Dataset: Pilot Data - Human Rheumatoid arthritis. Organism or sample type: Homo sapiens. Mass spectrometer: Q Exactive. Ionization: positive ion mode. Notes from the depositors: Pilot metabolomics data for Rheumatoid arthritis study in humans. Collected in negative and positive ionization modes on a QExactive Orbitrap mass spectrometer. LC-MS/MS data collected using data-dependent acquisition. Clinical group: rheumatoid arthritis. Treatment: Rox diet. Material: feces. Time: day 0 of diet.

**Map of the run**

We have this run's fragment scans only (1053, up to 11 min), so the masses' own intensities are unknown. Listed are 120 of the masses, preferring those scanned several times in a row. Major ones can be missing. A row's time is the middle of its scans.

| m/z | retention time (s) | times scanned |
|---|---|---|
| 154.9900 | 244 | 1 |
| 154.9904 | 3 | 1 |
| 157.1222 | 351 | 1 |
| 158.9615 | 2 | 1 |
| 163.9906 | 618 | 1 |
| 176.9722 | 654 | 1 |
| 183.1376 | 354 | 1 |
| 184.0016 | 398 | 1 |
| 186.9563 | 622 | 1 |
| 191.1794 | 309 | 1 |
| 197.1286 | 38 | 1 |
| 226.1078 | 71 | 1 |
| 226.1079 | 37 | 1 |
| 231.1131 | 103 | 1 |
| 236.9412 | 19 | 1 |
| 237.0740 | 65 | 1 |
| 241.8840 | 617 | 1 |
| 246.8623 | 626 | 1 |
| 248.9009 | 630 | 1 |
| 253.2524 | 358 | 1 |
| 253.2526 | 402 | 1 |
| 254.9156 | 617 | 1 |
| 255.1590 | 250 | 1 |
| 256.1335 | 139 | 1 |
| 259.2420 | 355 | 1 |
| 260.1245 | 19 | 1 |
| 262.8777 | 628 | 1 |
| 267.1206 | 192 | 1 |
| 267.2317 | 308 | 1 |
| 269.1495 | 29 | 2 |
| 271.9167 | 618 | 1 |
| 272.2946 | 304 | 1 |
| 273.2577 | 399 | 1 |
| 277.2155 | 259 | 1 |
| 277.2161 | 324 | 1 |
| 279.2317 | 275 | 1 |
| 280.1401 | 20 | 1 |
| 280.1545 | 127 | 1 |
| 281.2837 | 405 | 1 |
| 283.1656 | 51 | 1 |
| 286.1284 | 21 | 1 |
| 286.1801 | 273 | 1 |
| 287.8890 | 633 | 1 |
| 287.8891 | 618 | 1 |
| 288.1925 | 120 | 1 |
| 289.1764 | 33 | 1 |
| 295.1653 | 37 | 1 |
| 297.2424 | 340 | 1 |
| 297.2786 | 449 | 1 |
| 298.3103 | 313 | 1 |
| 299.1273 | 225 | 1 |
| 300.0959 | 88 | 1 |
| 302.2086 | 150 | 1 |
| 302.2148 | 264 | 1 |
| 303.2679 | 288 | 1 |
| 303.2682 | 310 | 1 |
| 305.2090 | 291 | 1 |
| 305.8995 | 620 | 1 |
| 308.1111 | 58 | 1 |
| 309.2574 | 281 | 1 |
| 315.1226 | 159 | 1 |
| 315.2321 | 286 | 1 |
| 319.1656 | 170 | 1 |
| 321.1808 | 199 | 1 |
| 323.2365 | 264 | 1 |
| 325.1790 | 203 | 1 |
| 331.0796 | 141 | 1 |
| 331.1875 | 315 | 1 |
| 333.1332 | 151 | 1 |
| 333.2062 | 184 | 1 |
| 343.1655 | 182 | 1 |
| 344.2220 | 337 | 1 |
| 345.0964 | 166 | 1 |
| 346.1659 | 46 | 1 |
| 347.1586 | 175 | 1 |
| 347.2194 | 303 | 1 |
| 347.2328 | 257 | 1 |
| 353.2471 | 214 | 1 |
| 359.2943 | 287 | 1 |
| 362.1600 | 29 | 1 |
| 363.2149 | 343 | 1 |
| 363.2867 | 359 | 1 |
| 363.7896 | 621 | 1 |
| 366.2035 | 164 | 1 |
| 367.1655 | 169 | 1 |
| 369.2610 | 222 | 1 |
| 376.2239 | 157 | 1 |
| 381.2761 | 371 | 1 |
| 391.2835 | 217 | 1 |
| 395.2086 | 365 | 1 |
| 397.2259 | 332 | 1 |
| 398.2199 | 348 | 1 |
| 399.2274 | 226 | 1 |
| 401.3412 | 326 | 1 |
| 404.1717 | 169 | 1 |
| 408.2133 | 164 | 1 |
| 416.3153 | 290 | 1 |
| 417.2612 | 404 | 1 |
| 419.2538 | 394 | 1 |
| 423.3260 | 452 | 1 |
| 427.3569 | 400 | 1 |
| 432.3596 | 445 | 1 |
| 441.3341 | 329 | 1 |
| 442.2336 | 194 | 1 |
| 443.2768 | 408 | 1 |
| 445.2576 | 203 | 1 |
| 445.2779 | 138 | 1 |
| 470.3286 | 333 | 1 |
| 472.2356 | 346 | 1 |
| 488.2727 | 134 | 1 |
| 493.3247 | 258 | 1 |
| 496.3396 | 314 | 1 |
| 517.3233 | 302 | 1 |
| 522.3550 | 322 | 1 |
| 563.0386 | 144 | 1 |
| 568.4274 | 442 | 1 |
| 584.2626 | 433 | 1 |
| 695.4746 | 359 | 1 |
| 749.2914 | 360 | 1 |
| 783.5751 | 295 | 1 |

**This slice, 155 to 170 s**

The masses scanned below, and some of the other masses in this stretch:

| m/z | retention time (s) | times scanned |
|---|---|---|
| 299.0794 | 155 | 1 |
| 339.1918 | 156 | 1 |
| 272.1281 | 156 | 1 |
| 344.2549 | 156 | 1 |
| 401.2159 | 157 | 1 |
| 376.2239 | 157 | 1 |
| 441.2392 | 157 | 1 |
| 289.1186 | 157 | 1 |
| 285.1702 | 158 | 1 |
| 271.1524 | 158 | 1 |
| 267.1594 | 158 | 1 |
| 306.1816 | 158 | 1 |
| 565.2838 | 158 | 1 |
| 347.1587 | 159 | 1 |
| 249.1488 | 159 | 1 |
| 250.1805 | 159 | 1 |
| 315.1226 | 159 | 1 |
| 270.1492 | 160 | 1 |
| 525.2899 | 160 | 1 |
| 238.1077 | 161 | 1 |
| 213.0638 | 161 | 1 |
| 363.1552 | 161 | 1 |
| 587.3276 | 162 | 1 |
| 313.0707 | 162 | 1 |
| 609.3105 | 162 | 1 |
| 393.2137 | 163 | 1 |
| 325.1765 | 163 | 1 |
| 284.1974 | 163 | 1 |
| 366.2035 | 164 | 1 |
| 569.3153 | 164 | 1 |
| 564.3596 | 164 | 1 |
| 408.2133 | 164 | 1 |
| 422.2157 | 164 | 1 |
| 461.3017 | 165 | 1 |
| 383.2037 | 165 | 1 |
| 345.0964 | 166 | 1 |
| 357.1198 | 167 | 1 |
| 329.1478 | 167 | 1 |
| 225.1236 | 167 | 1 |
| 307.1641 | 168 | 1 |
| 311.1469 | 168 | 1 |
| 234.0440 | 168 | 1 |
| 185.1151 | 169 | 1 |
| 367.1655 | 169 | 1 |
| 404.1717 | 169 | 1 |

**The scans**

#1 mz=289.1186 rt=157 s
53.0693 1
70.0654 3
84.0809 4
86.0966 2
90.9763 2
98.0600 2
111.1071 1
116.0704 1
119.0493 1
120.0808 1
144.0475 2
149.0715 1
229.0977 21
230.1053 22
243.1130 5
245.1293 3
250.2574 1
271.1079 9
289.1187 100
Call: Level 4: C15H16N2O4 | [M+H]+.
Peak assignments: 70.0654 = C4H8N+; 84.0809 = C5H10N+; 86.0966 = C5H12N+; 98.0600 = C5H8NO+; 116.0704 = C5H10NO2+; 119.0493 = C8H7O+; 120.0808 = C8H10N+; 149.0715 = C8H9N2O+; 229.0977 = C13H13N2O2+ loss of C2H4O2; 230.1053 = C13H14N2O2+•; 243.1130 = C14H15N2O2+ loss of CH2O2; 245.1293 = C14H17N2O2+ loss of CO2; 271.1079 = C15H15N2O3+ loss of H2O; 289.1187 = C15H17N2O4+ (precursor)

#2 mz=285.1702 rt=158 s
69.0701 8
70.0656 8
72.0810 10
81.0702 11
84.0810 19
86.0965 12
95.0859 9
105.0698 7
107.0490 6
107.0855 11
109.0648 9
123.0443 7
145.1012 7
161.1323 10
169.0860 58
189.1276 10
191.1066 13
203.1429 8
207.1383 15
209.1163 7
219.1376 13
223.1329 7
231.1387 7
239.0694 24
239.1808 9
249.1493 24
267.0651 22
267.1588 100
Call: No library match. No formula scored well. Losses from the precursor: H2O to 267.1588, 2 H2O to 249.1493. Fragments with one fitting formula: 161.1323 C12H17+, 123.0443 C7H7O2+, 109.0648 C7H9O+, 107.0855 C8H11+, 107.0490 C7H7O+, 105.0698 C8H9+, 95.0859 C7H11+, 86.0965 C5H12N+, 84.0810 C5H10N+, 81.0702 C6H9+, 72.0810 C4H10N+, 70.0656 C4H8N+, 69.0701 C5H9+.

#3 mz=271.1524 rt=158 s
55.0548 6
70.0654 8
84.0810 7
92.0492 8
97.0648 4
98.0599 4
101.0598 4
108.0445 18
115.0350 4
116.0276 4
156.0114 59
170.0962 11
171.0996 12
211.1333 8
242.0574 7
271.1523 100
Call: Tentative composition C17H20NO2+. The selected precursor is its M+1 isotope peak.

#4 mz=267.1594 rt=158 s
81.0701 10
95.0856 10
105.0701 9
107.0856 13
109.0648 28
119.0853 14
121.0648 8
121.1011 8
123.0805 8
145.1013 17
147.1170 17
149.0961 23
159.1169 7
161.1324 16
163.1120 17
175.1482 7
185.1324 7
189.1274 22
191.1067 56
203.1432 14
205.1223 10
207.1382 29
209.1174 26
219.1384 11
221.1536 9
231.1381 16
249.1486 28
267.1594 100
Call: Ion formula C15H23O4+; adduct and structure open. Estimated probability 1.00.
Peak assignments: 81.0701 = C6H9+; 95.0856 = C7H11+; 105.0701 = C8H9+; 107.0856 = C8H11+; 109.0648 = C7H9O+; 119.0853 = C9H11+; 121.0648 = C8H9O+; 121.1011 = C9H13+; 123.0805 = C8H11O+; 145.1013 = C11H13+; 147.1170 = C11H15+; 149.0961 = C10H13O+; 159.1169 = C12H15+; 161.1324 = C12H17+; 163.1120 = C11H15O+; 175.1482 = C13H19+ loss of C2H4O4; 185.1324 = C14H17+; 189.1274 = C13H17O+ loss of C2H6O3; 191.1067 = C12H15O2+ loss of C3H8O2; 203.1432 = C14H19O+ loss of CH2O2 + H2O; 205.1223 = C13H17O2+ loss of C2H6O2; 207.1382 = C13H19O2+ loss of C2H4O2; 209.1174 = C12H17O3+ loss of C3H6O; 219.1384 = C14H19O2+ loss of CH4O2; 221.1536 = C14H21O2+ loss of CH2O2; 231.1381 = C15H19O2+ loss of 2 H2O; 249.1486 = C15H21O3+ loss of H2O; 267.1594 = C15H23O4+ (precursor)

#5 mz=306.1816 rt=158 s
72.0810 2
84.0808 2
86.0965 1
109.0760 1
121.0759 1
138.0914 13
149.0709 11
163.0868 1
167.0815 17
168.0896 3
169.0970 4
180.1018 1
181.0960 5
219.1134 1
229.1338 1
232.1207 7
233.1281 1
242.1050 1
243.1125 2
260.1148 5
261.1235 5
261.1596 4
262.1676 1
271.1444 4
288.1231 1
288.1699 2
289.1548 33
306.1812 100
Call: Tentative composition C16H24N3O3+. Estimated probability 0.86.
Peak assignments: 72.0810 = C4H10N+; 84.0808 = C5H10N+; 109.0760 = C6H9N2+; 138.0914 = C8H12NO+; 149.0709 = C8H9N2O+; 167.0815 = C8H11N2O2+; 169.0970 = C8H13N2O2+; 229.1338 = C14H17N2O+ loss of C2H7NO2; 232.1207 = C13H16N2O2+•; 243.1125 = C14H15N2O2+; 260.1148 = C14H16N2O3+•; 261.1235 = C14H17N2O3+ loss of C2H7N; 261.1596 = C15H21N2O2+ loss of CH3NO; 271.1444 = C16H19N2O2+ loss of H2O + NH3; 288.1699 = C16H22N3O2+ loss of H2O; 289.1548 = C16H21N2O3+ loss of NH3; 306.1812 = C16H24N3O3+ (precursor)

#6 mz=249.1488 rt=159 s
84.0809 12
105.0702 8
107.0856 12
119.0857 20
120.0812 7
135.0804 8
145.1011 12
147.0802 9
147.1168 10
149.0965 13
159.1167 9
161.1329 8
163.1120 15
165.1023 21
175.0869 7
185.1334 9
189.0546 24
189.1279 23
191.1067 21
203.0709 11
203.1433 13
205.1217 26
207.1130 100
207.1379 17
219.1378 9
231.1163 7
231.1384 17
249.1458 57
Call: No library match. No formula scored well. Losses from the precursor: H2O to 231.1384, C2H2O to 207.1379, CH2O2 to 203.1433, C2H4O2 to 189.1279. Fragments with one fitting formula: 163.1120 C11H15O+, 161.1329 C12H17+, 159.1167 C12H15+, 149.0965 C10H13O+, 147.1168 C11H15+, 145.1011 C11H13+, 135.0804 C9H11O+, 119.0857 C9H11+, 107.0856 C8H11+, 105.0702 C8H9+, 84.0809 C5H10N+.

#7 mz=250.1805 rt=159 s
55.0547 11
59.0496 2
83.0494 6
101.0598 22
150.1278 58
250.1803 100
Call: Ion formula C15H24NO2+; adduct and structure open. Estimated probability 1.00.
Peak assignments: 55.0547 = C4H7+; 83.0494 = C5H7O+; 101.0598 = C5H9O2+; 150.1278 = C10H16N+; 250.1803 = C15H24NO2+ (precursor)

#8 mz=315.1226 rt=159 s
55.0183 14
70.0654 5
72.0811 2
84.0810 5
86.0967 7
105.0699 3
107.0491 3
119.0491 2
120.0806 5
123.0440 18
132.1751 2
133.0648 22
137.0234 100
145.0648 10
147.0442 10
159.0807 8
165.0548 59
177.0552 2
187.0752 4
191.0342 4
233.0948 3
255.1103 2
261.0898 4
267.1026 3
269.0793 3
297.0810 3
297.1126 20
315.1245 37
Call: Ion formula C18H19O5+; adduct and structure open. Estimated probability 0.99.
Peak assignments: 55.0183 = C3H3O+; 123.0440 = C7H7O2+; 133.0648 = C9H9O+; 137.0234 = C7H5O3+; 145.0648 = C10H9O+; 147.0442 = C9H7O2+; 159.0807 = C11H11O+; 165.0548 = C9H9O3+; 297.1126 = C18H17O4+ loss of H2O; 315.1245 = C18H19O5+ (precursor)

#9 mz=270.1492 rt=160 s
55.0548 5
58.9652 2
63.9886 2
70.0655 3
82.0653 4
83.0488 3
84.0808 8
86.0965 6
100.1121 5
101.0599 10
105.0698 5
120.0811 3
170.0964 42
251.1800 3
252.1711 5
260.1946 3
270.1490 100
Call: Ion C17H20NO2+, likely [M]+ of C17H20NO2; structure open. Estimated probability 0.73.
Ranked candidates for C17H20NO2 [M]+: O=C(O)CCCC[n+]1ccc(Cc2ccccc2)cc1 (in silico), p=9%; O=C(O)CCCC[n+]1cccc(Cc2ccccc2)c1 (in silico), p=8%; something else, p=83%
Peak assignments: 55.0548 = C4H7+; 70.0655 = C4H8N+; 82.0653 = C5H8N+; 83.0488 = C5H7O+; 84.0808 = C5H10N+; 86.0965 = C5H12N+; 100.1121 = C6H14N+; 101.0599 = C5H9O2+; 105.0698 = C8H9+; 120.0811 = C8H10N+; 170.0964 = C12H12N+; 270.1490 = C17H20NO2+ (precursor)

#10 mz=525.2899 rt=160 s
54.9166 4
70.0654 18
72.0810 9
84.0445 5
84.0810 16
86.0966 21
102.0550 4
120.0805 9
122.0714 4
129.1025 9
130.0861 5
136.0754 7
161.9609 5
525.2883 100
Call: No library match. No formula scored well. Fragments with one fitting formula: 136.0754 C8H10NO+, 130.0861 C6H12NO2+, 129.1025 C6H13N2O+, 122.0714 C6H8N3+, 120.0805 C8H10N+, 102.0550 C4H8NO2+, 86.0966 C5H12N+, 84.0810 C5H10N+, 84.0445 C4H6NO+, 72.0810 C4H10N+, 70.0654 C4H8N+.

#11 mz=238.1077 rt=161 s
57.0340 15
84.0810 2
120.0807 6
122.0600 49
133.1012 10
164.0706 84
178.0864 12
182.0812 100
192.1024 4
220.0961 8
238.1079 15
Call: Ion C12H16NO4+, likely [M+H]+ of C12H15NO4; structure open. Estimated probability 0.92.
Ranked candidates for C12H15NO4 [M+H]+: CCC(=O)Nc1cc(CCC(=O)O)ccc1O (in silico), p=11%; something else, p=89%
Peak assignments: 57.0340 = C3H5O+; 120.0807 = C8H10N+; 122.0600 = C7H8NO+; 133.1012 = C10H13+; 164.0706 = C9H10NO2+ loss of C3H6O2; 178.0864 = C10H12NO2+ loss of C2H4O2; 182.0812 = C9H12NO3+ loss of C3H4O; 220.0961 = C12H14NO3+ loss of H2O; 238.1079 = C12H16NO4+ (precursor)

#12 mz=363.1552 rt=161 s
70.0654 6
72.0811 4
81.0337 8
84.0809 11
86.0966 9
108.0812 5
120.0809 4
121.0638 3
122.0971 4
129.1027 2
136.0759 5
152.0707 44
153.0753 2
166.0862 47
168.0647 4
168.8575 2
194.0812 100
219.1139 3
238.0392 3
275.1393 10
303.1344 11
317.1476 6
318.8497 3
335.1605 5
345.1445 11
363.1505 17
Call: Ion C18H23N2O6+, likely [M+H]+ of C18H22N2O6; structure open. Estimated probability 0.79.
Peak assignments: 70.0654 = C4H8N+; 72.0811 = C4H10N+; 81.0337 = C5H5O+; 84.0809 = C5H10N+; 86.0966 = C5H12N+; 108.0812 = C7H10N+; 120.0809 = C8H10N+; 136.0759 = C8H10NO+; 152.0707 = C8H10NO2+; 166.0862 = C9H12NO2+; 194.0812 = C10H12NO3+; 275.1393 = C15H19N2O3+ loss of C3H4O3; 303.1344 = C16H19N2O4+ loss of C2H4O2; 335.1605 = C17H23N2O5+ loss of CO; 345.1445 = C18H21N2O5+ loss of H2O

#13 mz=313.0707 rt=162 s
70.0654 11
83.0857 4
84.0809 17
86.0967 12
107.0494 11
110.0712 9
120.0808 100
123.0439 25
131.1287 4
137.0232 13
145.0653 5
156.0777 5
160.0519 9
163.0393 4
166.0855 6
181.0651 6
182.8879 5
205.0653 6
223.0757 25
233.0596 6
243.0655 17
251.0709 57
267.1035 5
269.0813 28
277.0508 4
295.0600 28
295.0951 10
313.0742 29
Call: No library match. Ranked ion formulas (unconfirmed): C9H19N2O6P2+ 0.09. Losses from the precursor: H2O to 295.0600, CO2 to 269.0813. Fragments with one fitting formula: 123.0439 C7H7O2+, 120.0808 C8H10N+, 110.0712 C5H8N3+, 107.0494 C7H7O+, 86.0967 C5H12N+, 84.0809 C5H10N+, 70.0654 C4H8N+.

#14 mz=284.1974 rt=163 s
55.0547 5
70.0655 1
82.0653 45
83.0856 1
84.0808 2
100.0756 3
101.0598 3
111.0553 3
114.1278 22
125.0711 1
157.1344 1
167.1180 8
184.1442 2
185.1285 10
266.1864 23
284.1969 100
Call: Tentative composition C14H26N3O3+. Estimated probability 0.66.
Peak assignments: 55.0547 = C4H7+; 82.0653 = C5H8N+; 84.0808 = C5H10N+; 100.0756 = C5H10NO+; 101.0598 = C5H9O2+; 111.0553 = C5H7N2O+; 114.1278 = C7H16N+; 167.1180 = C9H15N2O+; 184.1442 = C9H18N3O+; 185.1285 = C9H17N2O2+ loss of C5H9NO; 266.1864 = C14H24N3O2+ loss of H2O; 284.1969 = C14H26N3O3+ (precursor)

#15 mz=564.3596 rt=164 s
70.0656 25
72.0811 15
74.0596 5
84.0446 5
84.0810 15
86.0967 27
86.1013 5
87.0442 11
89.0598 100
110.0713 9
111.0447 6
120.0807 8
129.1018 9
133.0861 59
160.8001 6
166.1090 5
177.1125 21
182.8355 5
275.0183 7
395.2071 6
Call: Ion formula C24H54NO13+; adduct and structure open. Estimated probability 1.00. Likely class: Organooxygen compounds.
Peak assignments: 87.0442 = C4H7O2+; 89.0598 = C4H9O2+; 111.0447 = C6H7O2+; 133.0861 = C6H13O3+; 177.1125 = C8H17O4+

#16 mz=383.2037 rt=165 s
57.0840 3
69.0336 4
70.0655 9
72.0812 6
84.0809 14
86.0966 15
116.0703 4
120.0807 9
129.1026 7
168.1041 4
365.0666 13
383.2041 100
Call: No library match. No formula scored well. Fragments with one fitting formula: 129.1026 C6H13N2O+, 120.0807 C8H10N+, 116.0703 C5H10NO2+, 86.0966 C5H12N+, 84.0809 C5H10N+, 72.0812 C4H10N+, 70.0655 C4H8N+, 69.0336 C4H5O+.

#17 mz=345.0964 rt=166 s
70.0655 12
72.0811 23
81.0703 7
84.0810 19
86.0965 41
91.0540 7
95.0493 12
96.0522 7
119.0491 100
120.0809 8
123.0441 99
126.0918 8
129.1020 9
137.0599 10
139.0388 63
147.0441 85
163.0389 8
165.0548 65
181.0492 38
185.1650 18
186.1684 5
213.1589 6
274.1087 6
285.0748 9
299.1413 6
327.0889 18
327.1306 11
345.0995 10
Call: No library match. Ranked ion formulas (unconfirmed): C10H21N2O9S+ 0.09. Fragments with one fitting formula: 139.0388 C7H7O3+, 137.0599 C8H9O2+, 129.1020 C6H13N2O+, 126.0918 C7H12NO+, 123.0441 C7H7O2+, 120.0809 C8H10N+, 95.0493 C6H7O+, 91.0540 C7H7+, 86.0965 C5H12N+, 84.0810 C5H10N+, 81.0703 C6H9+, 72.0811 C4H10N+, 70.0655 C4H8N+.

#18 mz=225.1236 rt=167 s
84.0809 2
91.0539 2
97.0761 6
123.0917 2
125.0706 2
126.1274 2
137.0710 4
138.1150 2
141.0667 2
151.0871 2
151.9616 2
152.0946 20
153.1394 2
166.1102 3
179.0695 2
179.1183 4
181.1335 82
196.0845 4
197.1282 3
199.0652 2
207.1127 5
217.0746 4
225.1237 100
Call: Ion C11H17N2O3+, likely [M+H]+ of C11H16N2O3; structure open. Estimated probability 0.72.
Peak assignments: 97.0761 = C5H9N2+; 137.0710 = C7H9N2O+ loss of C4H8O2; 152.0946 = C8H12N2O+•; 179.1183 = C10H15N2O+ loss of CH2O2; 181.1335 = C10H17N2O+ loss of CO2; 207.1127 = C11H15N2O2+ loss of H2O; 225.1237 = C11H17N2O3+ (precursor)

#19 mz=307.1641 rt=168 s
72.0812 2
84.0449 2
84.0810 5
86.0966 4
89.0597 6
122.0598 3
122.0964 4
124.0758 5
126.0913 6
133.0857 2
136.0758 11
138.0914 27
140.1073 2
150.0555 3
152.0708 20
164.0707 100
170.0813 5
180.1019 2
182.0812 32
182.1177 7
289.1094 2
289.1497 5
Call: Ion formula C16H23N2O4+; adduct and structure open. Estimated probability 0.99.
Peak assignments: 84.0810 = C5H10N+; 86.0966 = C5H12N+; 124.0758 = C7H10NO+; 126.0913 = C7H12NO+; 136.0758 = C8H10NO+; 138.0914 = C8H12NO+; 152.0708 = C8H10NO2+; 164.0707 = C9H10NO2+; 170.0813 = C8H12NO3+; 182.0812 = C9H12NO3+; 182.1177 = C10H16NO2+

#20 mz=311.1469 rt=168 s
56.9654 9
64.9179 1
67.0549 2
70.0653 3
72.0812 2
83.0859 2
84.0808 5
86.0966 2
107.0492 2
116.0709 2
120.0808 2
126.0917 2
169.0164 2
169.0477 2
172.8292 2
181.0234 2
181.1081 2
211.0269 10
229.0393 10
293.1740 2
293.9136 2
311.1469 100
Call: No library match. No formula scored well. Fragments with one fitting formula: 126.0917 C7H12NO+, 120.0808 C8H10N+, 116.0709 C5H10NO2+, 107.0492 C7H7O+, 86.0966 C5H12N+, 84.0808 C5H10N+, 83.0859 C6H11+, 72.0812 C4H10N+, 70.0653 C4H8N+.

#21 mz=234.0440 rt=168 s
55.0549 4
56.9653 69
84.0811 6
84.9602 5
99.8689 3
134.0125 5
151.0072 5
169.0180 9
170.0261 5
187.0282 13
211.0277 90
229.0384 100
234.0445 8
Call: Probably not a sample metabolite as such: calcium adduct ion, CaC10H12NO3+. Estimated probability 0.85.

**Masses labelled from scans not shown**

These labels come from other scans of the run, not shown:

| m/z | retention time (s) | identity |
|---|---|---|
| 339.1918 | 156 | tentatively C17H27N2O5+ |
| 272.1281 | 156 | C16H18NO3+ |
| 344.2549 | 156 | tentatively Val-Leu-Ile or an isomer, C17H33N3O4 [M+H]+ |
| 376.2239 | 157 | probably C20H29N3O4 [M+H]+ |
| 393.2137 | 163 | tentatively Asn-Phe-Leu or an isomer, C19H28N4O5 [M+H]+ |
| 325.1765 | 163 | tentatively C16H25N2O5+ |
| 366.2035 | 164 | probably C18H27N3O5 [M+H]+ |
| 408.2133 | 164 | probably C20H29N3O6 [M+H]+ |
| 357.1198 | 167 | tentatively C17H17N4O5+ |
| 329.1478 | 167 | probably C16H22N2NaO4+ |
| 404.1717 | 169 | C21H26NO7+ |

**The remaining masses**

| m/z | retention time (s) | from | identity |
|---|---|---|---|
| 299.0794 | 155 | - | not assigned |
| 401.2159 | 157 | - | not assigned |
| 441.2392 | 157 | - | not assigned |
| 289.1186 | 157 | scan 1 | probably C15H16N2O4 [M+H]+ |
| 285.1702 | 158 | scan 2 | not assigned |
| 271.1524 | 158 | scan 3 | perhaps an isotope peak of C17H20NO2+ |
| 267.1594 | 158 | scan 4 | C15H23O4+ |
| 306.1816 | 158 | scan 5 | tentatively C16H24N3O3+ |
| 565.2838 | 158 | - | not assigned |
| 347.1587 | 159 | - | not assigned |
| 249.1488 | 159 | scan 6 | not assigned |
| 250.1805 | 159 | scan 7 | C15H24NO2+ |
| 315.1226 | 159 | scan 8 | C18H19O5+ |
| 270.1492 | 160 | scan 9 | probably C17H20NO2 [M]+ |
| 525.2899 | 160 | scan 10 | not assigned |
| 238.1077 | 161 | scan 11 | probably C12H15NO4 [M+H]+ |
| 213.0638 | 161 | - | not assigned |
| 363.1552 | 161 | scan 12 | probably C18H22N2O6 [M+H]+ |
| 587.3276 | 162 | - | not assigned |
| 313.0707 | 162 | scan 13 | not assigned |
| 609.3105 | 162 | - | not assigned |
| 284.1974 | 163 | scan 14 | tentatively C14H26N3O3+ |
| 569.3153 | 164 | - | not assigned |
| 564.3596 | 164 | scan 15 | C24H54NO13+ |
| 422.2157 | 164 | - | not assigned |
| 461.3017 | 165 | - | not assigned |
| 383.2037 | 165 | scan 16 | not assigned |
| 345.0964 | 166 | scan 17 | not assigned |
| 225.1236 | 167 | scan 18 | probably C11H16N2O3 [M+H]+ |
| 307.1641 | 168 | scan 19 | C16H23N2O4+ |
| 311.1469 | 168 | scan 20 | not assigned |
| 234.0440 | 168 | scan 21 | probably a calcium adduct ion |
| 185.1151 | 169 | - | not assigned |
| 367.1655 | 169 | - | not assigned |